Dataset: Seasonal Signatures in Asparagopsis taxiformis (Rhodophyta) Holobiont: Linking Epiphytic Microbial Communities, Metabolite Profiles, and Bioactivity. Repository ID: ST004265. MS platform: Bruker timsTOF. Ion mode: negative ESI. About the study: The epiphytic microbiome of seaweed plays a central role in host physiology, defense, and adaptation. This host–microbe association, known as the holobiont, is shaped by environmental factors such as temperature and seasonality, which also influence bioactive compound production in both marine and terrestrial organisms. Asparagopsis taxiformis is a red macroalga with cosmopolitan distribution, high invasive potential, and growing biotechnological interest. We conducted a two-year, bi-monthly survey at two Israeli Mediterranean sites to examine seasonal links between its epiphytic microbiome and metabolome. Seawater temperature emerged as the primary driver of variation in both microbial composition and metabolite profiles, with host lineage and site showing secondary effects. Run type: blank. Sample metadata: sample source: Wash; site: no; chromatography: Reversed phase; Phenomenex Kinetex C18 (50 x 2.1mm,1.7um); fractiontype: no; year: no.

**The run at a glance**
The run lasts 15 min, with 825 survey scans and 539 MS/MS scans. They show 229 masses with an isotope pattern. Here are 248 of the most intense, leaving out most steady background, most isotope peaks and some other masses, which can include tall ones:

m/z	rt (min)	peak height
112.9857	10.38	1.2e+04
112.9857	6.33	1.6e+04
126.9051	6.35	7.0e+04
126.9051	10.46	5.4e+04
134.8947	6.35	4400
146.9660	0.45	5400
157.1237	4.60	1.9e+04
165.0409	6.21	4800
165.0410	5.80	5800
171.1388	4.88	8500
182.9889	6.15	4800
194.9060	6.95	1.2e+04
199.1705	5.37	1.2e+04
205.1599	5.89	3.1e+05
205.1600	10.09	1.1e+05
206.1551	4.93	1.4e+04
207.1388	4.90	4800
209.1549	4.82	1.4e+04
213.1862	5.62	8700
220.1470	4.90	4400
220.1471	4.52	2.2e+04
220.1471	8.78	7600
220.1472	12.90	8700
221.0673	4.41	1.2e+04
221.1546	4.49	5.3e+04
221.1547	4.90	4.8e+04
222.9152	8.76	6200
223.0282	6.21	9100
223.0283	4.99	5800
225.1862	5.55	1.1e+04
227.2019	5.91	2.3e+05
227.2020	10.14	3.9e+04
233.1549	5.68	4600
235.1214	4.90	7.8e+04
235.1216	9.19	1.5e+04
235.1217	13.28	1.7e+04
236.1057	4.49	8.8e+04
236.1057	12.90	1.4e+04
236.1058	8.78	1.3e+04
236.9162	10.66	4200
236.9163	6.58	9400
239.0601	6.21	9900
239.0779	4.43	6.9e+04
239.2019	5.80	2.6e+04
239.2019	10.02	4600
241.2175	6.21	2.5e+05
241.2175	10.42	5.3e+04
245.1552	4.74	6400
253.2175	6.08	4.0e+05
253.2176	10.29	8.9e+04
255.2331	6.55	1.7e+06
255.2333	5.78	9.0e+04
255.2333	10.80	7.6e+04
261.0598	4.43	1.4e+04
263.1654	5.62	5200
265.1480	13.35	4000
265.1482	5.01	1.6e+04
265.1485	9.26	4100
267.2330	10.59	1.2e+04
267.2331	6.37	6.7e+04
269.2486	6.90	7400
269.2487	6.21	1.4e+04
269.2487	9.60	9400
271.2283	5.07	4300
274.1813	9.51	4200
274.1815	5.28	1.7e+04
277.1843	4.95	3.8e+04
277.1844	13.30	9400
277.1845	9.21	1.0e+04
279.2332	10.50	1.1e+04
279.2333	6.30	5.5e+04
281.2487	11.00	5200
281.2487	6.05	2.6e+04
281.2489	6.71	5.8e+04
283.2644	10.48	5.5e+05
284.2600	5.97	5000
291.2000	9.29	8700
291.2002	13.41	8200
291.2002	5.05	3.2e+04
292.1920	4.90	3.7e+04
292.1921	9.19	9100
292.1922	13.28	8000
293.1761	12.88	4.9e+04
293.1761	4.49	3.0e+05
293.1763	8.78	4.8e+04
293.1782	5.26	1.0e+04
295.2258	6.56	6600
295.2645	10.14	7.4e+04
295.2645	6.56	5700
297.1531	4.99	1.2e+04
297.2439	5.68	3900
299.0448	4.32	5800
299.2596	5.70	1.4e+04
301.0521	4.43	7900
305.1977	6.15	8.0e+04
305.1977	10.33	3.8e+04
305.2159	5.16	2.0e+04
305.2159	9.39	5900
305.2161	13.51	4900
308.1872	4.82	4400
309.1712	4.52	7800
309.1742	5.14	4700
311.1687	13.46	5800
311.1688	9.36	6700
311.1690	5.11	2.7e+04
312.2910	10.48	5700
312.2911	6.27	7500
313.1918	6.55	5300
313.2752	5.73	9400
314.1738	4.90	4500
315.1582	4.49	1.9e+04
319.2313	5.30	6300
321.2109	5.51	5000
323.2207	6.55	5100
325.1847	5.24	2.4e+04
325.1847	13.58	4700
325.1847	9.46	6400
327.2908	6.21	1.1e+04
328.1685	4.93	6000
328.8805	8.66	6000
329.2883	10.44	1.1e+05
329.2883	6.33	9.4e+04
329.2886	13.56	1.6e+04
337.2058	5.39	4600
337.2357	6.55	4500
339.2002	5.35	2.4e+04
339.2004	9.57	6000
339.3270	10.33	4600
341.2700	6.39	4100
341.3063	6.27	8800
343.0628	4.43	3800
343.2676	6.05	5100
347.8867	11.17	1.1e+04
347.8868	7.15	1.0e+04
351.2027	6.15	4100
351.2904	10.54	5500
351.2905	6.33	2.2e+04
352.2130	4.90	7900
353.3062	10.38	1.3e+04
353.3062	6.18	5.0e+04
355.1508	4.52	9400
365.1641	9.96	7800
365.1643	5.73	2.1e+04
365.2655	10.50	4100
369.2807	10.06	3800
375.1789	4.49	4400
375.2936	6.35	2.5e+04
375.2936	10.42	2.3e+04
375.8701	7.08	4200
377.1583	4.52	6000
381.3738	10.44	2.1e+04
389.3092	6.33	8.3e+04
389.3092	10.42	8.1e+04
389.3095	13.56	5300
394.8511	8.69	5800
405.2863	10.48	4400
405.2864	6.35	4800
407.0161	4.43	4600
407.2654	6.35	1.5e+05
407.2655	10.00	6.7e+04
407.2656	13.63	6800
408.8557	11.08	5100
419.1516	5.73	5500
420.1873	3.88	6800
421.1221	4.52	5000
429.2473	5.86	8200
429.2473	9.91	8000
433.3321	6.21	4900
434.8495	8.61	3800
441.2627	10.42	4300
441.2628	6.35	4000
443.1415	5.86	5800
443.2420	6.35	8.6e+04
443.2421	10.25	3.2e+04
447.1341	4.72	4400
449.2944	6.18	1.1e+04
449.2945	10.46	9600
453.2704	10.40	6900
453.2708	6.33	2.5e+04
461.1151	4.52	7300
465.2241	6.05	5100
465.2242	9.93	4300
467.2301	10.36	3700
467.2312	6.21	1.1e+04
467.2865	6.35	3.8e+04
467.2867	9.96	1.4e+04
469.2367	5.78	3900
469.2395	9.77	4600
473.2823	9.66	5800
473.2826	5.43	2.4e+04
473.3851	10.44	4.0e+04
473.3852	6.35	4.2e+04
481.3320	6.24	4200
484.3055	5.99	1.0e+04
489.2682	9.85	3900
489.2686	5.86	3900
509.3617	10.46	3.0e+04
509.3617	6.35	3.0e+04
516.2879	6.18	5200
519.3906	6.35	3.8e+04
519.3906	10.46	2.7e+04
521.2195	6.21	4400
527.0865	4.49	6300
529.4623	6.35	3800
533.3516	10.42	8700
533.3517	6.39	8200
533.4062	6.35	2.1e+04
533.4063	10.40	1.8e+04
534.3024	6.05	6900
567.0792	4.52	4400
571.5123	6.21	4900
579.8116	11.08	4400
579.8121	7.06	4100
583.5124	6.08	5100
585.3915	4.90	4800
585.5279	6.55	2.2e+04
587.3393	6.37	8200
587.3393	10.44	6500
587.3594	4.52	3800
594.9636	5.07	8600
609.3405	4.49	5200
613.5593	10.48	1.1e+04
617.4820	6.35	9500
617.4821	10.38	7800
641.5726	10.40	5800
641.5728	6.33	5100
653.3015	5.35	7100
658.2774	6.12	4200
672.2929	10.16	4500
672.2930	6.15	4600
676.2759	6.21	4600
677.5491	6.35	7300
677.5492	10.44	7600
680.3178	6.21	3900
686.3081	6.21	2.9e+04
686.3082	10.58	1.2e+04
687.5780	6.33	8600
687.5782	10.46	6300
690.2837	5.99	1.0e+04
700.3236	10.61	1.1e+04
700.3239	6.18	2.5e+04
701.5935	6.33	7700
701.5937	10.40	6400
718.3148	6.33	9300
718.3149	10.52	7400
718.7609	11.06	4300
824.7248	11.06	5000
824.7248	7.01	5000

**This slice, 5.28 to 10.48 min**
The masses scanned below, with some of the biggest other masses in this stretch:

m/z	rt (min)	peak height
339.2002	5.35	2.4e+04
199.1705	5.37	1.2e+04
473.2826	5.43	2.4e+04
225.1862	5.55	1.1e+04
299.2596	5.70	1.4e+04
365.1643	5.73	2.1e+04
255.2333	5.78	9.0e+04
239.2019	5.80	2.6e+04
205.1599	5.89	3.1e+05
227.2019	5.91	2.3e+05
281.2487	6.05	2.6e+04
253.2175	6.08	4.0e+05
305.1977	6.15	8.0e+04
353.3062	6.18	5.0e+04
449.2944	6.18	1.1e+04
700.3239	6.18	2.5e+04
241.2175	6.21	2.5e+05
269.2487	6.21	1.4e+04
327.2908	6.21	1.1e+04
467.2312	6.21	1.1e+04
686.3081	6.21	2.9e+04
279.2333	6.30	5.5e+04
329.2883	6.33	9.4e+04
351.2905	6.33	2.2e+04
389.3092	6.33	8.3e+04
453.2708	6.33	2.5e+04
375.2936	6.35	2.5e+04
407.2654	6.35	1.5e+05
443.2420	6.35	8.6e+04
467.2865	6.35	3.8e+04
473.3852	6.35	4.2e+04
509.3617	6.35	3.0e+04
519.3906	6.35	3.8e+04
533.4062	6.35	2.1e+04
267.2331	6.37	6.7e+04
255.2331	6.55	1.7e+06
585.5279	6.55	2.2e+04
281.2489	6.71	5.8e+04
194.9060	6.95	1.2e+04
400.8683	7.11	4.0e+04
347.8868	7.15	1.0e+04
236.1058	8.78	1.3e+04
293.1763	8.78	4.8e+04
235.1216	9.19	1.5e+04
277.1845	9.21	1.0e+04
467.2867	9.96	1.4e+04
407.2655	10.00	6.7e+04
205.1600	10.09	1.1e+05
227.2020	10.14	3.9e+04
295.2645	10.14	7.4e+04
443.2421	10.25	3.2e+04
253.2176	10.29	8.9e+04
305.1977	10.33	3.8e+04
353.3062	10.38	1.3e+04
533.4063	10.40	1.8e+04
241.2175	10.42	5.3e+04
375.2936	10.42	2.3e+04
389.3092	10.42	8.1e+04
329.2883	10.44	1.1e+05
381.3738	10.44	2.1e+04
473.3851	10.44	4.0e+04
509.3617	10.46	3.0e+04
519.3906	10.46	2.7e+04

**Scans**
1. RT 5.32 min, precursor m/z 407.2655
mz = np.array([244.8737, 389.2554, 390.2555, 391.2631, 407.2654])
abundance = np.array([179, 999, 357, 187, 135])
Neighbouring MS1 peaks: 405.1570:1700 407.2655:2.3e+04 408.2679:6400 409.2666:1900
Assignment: Ion formula probably C20H39O8-. This scan alone may not settle the call.
Peak assignments:
- 407.2654 precursor
- 389.2554 C20H37O7- (loss of H2O)

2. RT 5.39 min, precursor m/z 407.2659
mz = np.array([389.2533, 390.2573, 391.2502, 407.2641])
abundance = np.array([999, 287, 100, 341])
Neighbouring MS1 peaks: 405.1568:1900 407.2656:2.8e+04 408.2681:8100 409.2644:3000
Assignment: Ion formula probably C20H39O8-. This scan alone may not settle the call.
Peak assignments:
- 407.2641 precursor
- 389.2533 C20H37O7- (loss of H2O)

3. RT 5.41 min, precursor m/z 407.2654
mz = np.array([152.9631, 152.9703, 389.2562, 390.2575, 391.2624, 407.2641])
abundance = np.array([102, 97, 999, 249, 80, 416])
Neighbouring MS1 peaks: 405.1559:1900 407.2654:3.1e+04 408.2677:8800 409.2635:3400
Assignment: Ion formula probably C20H39O8-. This scan alone may not settle the call.
Peak assignments:
- 407.2641 precursor
- 389.2562 C20H37O7- (loss of H2O)

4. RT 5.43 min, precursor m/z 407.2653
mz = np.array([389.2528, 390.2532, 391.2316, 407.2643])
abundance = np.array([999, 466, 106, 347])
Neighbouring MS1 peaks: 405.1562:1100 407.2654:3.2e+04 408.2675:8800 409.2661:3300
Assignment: Ion formula probably C20H39O8-. This scan alone may not settle the call.

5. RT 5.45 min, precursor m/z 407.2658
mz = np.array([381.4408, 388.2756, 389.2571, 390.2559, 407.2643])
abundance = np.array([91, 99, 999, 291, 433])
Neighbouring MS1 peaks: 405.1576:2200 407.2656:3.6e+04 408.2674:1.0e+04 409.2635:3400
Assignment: Ion formula probably C20H39O8-. This scan alone may not settle the call.

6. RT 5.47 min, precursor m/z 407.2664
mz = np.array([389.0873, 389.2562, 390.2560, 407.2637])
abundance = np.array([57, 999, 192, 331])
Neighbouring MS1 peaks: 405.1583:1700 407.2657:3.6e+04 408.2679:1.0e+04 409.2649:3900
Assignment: Ion formula probably C20H39O8-. This scan alone may not settle the call.
Peak assignments:
- 407.2637 precursor
- 389.2562 C20H37O7- (loss of H2O)

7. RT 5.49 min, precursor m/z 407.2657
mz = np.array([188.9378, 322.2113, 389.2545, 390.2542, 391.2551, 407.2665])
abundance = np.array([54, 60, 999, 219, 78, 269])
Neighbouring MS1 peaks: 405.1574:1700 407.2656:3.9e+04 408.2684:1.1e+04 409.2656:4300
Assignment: Ion formula probably C20H39O8-. This scan alone may not settle the call.
Peak assignments:
- 407.2665 precursor
- 389.2545 C20H37O7- (loss of H2O)

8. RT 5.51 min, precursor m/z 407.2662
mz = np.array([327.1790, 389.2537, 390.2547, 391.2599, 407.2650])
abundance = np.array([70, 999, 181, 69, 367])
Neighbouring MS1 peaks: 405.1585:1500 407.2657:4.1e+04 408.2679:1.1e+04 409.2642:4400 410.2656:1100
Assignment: Ion formula probably C20H39O8-. This scan alone may not settle the call.
Peak assignments:
- 407.2650 precursor
- 389.2537 C20H37O7- (loss of H2O)

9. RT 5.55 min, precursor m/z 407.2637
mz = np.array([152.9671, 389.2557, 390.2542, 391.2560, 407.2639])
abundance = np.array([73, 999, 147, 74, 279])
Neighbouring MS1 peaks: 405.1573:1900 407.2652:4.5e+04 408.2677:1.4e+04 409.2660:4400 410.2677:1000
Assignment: Ion formula probably C20H39O8-. This scan alone may not settle the call.
Peak assignments:
- 407.2639 precursor
- 389.2557 C20H37O7- (loss of H2O)

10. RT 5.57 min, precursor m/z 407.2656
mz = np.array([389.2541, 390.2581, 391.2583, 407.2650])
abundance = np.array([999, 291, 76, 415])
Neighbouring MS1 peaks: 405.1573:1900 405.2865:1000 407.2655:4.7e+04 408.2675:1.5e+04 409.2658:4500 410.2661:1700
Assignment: Ion formula probably C20H39O8-. This scan alone may not settle the call.
Peak assignments:
- 407.2650 precursor
- 389.2541 C20H37O7- (loss of H2O)

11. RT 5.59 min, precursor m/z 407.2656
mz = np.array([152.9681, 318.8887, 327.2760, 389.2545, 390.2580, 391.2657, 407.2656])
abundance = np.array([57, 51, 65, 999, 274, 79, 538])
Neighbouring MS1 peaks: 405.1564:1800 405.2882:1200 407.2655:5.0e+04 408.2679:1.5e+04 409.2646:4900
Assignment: Ion formula probably C20H39O8-. This scan alone may not settle the call.
Peak assignments:
- 407.2656 precursor
- 389.2545 C20H37O7- (loss of H2O)

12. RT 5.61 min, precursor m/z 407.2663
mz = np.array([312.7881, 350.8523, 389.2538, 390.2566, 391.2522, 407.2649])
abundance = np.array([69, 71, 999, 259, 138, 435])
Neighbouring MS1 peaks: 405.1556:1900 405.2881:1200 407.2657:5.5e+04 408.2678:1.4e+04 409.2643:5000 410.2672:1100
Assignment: Candidate ion formulas, none certain: C20H39O8-, score 0.74. The first would be C20H40O8 as [M-H]-.

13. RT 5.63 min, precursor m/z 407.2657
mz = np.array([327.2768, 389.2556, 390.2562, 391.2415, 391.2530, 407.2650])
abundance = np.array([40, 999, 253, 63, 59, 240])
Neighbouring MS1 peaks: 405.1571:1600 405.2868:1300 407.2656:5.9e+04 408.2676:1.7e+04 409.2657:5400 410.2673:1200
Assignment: Candidate ion formulas, none certain: C20H39O8-, score 0.79; C21H35N4O4-, score 0.08. The first would be C20H40O8 as [M-H]-. Neutral losses: H2O to 389.2556.

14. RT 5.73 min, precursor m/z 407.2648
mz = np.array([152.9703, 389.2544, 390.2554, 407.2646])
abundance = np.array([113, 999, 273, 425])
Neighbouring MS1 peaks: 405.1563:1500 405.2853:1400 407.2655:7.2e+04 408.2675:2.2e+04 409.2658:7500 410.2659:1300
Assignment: Ion formula probably C20H39O8-. This scan alone may not settle the call.
Peak assignments:
- 407.2646 precursor
- 389.2544 C20H37O7- (loss of H2O)

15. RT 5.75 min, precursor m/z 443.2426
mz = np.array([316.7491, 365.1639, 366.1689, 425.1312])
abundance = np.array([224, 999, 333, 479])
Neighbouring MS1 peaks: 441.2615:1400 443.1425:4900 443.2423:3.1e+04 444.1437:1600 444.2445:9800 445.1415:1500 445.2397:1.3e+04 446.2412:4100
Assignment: This mass peaks at the same time as that of scan 1, and together they fit one molecule, C20H40O8, as [M-H]- there and [M+Cl]- here. The ion is then C20H40ClO8-.

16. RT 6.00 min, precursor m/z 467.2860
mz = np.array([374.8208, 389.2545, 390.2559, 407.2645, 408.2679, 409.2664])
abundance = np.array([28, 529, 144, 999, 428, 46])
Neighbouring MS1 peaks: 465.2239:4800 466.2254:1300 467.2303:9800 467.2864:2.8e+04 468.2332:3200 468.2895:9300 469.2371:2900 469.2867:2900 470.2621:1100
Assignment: This mass peaks at the same time as that of scan 1, and the two masses fit one molecule, C20H40O8, as [M-H]- there and [M+CH3COO]- here. The ion is then C22H43O10-.
Peak assignments:
- 407.2645 C20H39O8- (loss of C2H4O2)
- 389.2545 C20H37O7- (loss of C2H6O3)

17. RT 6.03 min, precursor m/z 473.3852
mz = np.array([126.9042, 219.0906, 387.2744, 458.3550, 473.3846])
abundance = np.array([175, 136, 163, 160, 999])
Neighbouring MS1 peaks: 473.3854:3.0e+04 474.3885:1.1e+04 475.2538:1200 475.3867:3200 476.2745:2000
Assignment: Ion formula probably C27H53O6-. This ion alone may not settle the call.

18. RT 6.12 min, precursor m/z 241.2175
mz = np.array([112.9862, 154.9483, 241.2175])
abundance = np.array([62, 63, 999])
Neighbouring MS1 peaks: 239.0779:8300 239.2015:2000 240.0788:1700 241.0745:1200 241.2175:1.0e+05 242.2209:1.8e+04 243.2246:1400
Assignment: The ion is C15H29O2-. This scan alone may not settle the call.

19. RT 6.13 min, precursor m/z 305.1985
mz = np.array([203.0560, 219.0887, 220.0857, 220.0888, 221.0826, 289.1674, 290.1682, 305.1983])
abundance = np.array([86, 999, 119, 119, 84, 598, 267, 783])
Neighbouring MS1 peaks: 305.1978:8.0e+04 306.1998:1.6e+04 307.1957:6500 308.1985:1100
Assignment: Candidate ion formulas, none certain: C16H25N4O2-, score 0.38.

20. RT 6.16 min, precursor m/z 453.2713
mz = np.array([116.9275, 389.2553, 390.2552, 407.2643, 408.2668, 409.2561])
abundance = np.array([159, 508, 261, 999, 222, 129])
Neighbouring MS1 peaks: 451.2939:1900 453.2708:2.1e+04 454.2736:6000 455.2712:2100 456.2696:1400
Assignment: This mass peaks at the same time as that of scan 1, and together they fit one molecule, C20H40O8, as [M-H]- there and [M+HCOO]- here. Going by this scan only: Candidate ion formulas, none certain: C21H41O10-, score 0.59. Under C21H41O10-: fragments: 407.2643 C20H39O8-, 389.2553 C20H37O7-. Neutral losses: CH2O2 + H2O to 389.2553.

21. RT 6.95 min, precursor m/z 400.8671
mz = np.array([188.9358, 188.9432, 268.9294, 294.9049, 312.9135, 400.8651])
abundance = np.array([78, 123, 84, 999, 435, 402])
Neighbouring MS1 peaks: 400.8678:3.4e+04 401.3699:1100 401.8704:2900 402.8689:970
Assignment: Reads as inorganic or metal-containing ion.

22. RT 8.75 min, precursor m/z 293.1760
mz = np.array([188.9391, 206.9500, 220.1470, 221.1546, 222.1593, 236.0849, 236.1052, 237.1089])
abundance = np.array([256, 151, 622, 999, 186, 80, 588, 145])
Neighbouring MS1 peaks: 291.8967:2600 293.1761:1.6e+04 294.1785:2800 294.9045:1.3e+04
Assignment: Likely formula C17H26O4 ([M-H]-, ion C17H25O4-).
Peak assignments:
- 236.1052 C13H16O4-•
- 221.1546 C14H21O2- (loss of C3H4O2)
- 220.1470 C14H20O2-•
Chance of each structure for C17H26O4 [M-H]-:
- CC(C)(C)C1=CC(O)(CCC(=O)O)C=C(C(C)(C)C)C1=O: 0.33
- 2-(3,5-ditert-butyl-4-hydroxyphenoxy)propanoic acid, CC(Oc1cc(C(C)(C)C)c(O)c(C(C)(C)C)c1)C(=O)O: 0.10
- not listed: 0.57

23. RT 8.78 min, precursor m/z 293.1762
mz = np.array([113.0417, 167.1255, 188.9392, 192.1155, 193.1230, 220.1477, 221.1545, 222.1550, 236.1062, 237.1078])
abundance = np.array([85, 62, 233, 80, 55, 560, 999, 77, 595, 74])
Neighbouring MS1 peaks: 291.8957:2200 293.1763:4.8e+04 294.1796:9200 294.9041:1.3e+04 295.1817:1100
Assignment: The ion is C17H25O4-.
Peak assignments:
- 236.1062 C13H16O4-•
- 221.1545 C14H21O2- (loss of C3H4O2)
- 220.1477 C14H20O2-•
- 193.1230 C12H17O2-

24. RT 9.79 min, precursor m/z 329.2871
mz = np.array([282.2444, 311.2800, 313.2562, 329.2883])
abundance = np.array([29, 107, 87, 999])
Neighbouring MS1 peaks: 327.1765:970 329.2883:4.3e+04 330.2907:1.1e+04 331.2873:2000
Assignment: Ion formula probably C20H41OS-. This scan alone may not settle the call.

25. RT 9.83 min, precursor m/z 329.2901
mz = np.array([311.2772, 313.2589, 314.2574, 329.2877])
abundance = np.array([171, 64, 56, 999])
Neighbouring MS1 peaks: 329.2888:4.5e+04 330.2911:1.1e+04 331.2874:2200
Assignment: Ion formula probably C20H41OS-. This scan alone may not settle the call.
Peak assignments:
- 329.2877 precursor
- 311.2772 C20H39S- (loss of H2O)

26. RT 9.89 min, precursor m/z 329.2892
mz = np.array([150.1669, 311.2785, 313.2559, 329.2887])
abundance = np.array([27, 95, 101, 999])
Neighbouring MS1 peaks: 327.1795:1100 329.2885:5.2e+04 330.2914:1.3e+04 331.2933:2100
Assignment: Ion formula probably C20H41OS-. This scan alone may not settle the call.

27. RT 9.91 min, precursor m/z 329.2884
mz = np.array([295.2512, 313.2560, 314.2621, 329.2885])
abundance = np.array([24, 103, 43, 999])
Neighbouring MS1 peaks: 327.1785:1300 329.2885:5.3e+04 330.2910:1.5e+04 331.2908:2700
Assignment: Ion formula probably C20H41OS-. This scan alone may not settle the call.
Peak assignments:
- 329.2885 precursor
- 313.2560 C19H37OS- (loss of CH4)

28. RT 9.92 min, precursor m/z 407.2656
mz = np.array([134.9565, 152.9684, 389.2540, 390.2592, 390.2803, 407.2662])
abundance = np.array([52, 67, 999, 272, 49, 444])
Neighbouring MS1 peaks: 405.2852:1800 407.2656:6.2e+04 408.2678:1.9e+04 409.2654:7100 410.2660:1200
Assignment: Candidate ion formulas, none certain: C20H39O8-, score 0.93. The first would be C20H40O8 as [M-H]-. Neutral losses: H2O to 389.2540.

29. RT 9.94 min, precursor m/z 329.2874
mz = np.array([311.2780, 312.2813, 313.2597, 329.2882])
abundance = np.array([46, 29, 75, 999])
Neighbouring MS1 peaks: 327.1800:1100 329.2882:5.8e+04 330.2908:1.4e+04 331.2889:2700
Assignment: Ion formula probably C20H41OS-. This scan alone may not settle the call.

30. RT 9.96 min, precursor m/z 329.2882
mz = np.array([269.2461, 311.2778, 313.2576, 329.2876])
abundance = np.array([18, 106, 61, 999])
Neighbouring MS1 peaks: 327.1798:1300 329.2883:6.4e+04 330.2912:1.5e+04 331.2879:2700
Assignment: Ion formula probably C20H41OS-. This scan alone may not settle the call.
Peak assignments:
- 329.2876 precursor
- 313.2576 C19H37OS- (loss of CH4)
- 311.2778 C20H39S- (loss of H2O)

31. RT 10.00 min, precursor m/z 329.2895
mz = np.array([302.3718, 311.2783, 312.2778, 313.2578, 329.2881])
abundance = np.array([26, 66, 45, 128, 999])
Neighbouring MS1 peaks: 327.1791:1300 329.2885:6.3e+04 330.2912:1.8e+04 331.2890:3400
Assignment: Ion formula probably C20H41OS-. This scan alone may not settle the call.
Peak assignments:
- 329.2881 precursor
- 313.2578 C19H37OS- (loss of CH4)
- 311.2783 C20H39S- (loss of H2O)

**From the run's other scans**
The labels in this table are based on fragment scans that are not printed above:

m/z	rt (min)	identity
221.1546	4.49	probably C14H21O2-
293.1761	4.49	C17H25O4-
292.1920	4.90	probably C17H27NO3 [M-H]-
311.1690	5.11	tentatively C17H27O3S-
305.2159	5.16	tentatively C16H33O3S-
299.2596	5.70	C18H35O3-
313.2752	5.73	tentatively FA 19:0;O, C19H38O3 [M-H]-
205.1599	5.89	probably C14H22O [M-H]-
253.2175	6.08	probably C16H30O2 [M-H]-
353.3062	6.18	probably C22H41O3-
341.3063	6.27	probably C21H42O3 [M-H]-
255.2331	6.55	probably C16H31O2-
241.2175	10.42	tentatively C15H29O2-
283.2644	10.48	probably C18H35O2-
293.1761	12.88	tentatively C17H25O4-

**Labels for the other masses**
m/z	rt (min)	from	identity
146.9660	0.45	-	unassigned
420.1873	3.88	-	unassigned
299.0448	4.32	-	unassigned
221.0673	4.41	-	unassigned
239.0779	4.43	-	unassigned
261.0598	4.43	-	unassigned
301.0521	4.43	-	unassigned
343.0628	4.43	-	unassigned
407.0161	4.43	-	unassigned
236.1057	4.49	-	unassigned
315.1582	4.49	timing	probably [M+Na-2H]- of the molecule that gives 293.1761 (C17H26O4)
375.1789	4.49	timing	probably [M-H+CH3COONa]- of the molecule that gives 293.1761 (C17H26O4)
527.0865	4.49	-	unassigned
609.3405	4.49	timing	probably [2M+Na-2H]- of the molecule that gives 293.1761 (C17H26O4)
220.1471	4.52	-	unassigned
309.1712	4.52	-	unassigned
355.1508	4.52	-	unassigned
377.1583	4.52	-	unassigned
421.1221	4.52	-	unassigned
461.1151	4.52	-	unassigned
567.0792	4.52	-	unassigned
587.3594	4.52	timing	probably [2M-H]- of the molecule that gives 293.1761 (C17H26O4)
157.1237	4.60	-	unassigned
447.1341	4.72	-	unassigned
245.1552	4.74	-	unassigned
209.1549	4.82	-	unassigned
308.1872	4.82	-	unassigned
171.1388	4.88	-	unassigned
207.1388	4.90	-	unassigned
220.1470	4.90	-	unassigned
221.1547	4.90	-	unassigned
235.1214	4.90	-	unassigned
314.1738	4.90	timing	probably [M+Na-2H]- of the molecule that gives 292.1920 (C17H27NO3)
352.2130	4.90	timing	probably [M+CH3COO]- of the molecule that gives 292.1920 (C17H27NO3)
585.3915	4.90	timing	probably [2M-H]- of the molecule that gives 292.1920 (C17H27NO3)
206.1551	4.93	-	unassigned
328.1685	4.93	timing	probably [M+Cl]- of the molecule that gives 292.1920 (C17H27NO3)
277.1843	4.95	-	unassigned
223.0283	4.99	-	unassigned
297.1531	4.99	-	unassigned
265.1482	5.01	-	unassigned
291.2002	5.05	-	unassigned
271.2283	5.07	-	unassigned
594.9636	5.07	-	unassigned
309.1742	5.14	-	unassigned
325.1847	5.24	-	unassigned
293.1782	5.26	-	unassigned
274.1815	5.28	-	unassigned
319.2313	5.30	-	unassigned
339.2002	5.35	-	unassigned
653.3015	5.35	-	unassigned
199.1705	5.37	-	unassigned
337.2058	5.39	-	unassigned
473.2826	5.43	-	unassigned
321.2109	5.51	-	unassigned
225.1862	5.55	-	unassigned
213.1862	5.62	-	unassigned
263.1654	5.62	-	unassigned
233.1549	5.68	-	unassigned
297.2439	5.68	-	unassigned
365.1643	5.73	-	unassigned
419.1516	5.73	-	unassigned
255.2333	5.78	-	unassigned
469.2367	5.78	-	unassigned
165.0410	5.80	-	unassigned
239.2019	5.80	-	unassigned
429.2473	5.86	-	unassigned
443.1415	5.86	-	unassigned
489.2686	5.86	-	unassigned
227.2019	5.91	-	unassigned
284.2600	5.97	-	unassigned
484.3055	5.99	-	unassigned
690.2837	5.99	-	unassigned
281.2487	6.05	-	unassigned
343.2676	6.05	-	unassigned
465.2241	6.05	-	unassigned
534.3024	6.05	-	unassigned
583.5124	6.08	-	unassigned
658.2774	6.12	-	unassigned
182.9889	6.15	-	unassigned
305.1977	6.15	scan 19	unassigned
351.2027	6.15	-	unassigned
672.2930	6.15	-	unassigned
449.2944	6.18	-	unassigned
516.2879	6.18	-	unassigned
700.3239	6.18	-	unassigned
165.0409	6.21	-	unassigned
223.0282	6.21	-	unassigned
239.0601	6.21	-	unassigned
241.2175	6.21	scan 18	probably C15H29O2-
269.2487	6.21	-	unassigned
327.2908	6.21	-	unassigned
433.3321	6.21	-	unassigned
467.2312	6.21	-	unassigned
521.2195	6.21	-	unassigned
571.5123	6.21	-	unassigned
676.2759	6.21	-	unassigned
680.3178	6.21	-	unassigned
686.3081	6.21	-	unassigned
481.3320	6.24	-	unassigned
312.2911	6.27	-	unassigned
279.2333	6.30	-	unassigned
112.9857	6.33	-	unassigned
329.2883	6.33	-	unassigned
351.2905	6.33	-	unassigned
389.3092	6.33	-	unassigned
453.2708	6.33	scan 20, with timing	probably [M+HCOO]- of the molecule that gives 407.2654 (tentatively C20H40O8)
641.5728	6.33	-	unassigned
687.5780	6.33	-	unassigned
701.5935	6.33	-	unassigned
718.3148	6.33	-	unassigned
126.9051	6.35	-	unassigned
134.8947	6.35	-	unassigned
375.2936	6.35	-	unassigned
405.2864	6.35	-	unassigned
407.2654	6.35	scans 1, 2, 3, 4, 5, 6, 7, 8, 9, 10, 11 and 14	tentatively C20H39O8-, which with 453.2708, 467.2865 and 443.2420 fits [M-H]- of C20H40O8
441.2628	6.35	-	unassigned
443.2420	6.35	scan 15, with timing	probably [M+Cl]- of the molecule that gives 407.2654 (tentatively C20H40O8)
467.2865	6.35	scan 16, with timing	probably [M+CH3COO]- of the molecule that gives 407.2654 (tentatively C20H40O8)
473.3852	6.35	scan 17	tentatively C27H53O6-, which with 519.3906, 533.4062 and 509.3617 fits [M-H]- of C27H54O6
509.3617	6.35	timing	probably [M+Cl]- of the molecule that gives 473.3852 (tentatively C27H54O6)
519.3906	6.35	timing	probably [M+HCOO]- of the molecule that gives 473.3852 (tentatively C27H54O6)
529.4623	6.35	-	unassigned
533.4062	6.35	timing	probably [M+CH3COO]- of the molecule that gives 473.3852 (tentatively C27H54O6)
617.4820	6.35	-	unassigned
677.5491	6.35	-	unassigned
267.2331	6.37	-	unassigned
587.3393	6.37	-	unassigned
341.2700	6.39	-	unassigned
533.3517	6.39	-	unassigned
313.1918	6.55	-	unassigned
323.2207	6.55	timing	probably [M-H+HCOONa]- of the molecule that gives 255.2331 (C16H32O2)
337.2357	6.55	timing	probably [M-H+CH3COONa]- of the molecule that gives 255.2331 (C16H32O2)
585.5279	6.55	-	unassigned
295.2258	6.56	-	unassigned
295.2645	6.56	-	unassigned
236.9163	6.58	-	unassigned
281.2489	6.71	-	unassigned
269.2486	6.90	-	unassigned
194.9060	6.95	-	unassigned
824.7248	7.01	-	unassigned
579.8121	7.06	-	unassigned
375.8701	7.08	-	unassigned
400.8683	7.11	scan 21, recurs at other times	probably an inorganic or metal-containing ion (perhaps background, or a peak's tail)
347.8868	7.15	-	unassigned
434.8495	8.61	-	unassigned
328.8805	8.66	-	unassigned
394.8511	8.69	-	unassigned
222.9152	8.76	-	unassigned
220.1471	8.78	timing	probably an in-source fragment of the molecule that gives 293.1763 (C17H26O4)
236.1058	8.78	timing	probably an in-source fragment of the molecule that gives 293.1763 (C17H26O4)
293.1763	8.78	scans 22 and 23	probably C17H26O4 [M-H]-
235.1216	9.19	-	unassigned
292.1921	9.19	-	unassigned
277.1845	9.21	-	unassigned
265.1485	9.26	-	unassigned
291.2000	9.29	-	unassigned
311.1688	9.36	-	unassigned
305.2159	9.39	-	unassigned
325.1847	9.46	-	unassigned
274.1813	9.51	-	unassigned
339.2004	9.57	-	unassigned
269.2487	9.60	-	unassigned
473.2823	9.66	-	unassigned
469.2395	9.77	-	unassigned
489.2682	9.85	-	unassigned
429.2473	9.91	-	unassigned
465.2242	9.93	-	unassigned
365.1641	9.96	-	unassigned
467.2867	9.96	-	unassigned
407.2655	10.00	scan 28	unassigned
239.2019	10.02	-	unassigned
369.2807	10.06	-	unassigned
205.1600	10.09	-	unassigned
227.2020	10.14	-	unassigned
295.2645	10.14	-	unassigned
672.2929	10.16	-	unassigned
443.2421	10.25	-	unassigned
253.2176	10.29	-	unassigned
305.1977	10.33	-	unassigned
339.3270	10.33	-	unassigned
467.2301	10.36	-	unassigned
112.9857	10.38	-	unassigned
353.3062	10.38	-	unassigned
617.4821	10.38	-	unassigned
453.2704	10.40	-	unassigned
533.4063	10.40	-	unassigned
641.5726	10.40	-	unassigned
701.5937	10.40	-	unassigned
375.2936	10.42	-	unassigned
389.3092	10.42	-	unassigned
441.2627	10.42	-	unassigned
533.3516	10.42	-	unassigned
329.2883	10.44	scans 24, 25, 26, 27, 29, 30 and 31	tentatively C20H41OS-
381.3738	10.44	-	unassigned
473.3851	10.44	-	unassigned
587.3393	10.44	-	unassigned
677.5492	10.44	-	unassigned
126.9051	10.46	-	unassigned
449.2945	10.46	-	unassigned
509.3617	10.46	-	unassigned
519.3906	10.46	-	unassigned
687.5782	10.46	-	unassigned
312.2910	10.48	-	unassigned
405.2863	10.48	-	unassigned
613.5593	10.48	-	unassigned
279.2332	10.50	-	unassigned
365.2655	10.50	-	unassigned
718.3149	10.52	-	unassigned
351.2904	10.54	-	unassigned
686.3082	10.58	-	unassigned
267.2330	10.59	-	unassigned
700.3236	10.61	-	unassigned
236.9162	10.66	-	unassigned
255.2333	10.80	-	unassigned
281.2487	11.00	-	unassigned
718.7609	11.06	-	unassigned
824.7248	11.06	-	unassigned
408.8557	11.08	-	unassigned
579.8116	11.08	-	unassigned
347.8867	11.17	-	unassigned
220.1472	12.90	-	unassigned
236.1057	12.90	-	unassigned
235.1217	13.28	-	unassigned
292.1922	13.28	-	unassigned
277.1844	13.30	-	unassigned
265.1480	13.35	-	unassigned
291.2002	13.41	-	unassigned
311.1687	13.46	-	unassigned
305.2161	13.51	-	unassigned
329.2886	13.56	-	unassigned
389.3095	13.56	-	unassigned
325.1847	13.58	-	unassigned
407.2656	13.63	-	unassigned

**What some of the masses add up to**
- At 4.49 min, 5 masses probably come from one molecule, C17H26O4: 293.1761 [M-H]-, 315.1582 [M+Na-2H]-, 375.1789 [M-H+CH3COONa]-, 587.3594 [2M-H]- and 609.3405 [2M+Na-2H]-.
- At 4.90 min, 5 masses probably come from one molecule, C17H27NO3: 292.1920 [M-H]-, 352.2130 [M+CH3COO]-, 328.1685 [M+Cl]-, 314.1738 [M+Na-2H]- and 585.3915 [2M-H]-.
- At 6.35 min, 4 masses probably come from one molecule, C20H40O8: 407.2654 [M-H]-, 453.2708 [M+HCOO]-, 467.2865 [M+CH3COO]- and 443.2420 [M+Cl]-.
- At 6.35 min, 4 masses probably come from one molecule, C27H54O6: 473.3852 [M-H]-, 519.3906 [M+HCOO]-, 533.4062 [M+CH3COO]- and 509.3617 [M+Cl]-.
- At 6.55 min, 3 masses probably come from one molecule, C16H32O2: 255.2331 [M-H]-, 323.2207 [M-H+HCOONa]- and 337.2357 [M-H+CH3COONa]-.
- At 8.78 min, 3 masses probably come from one molecule, C17H26O4: 293.1763 [M-H]-, 220.1471 fragment and 236.1058 fragment.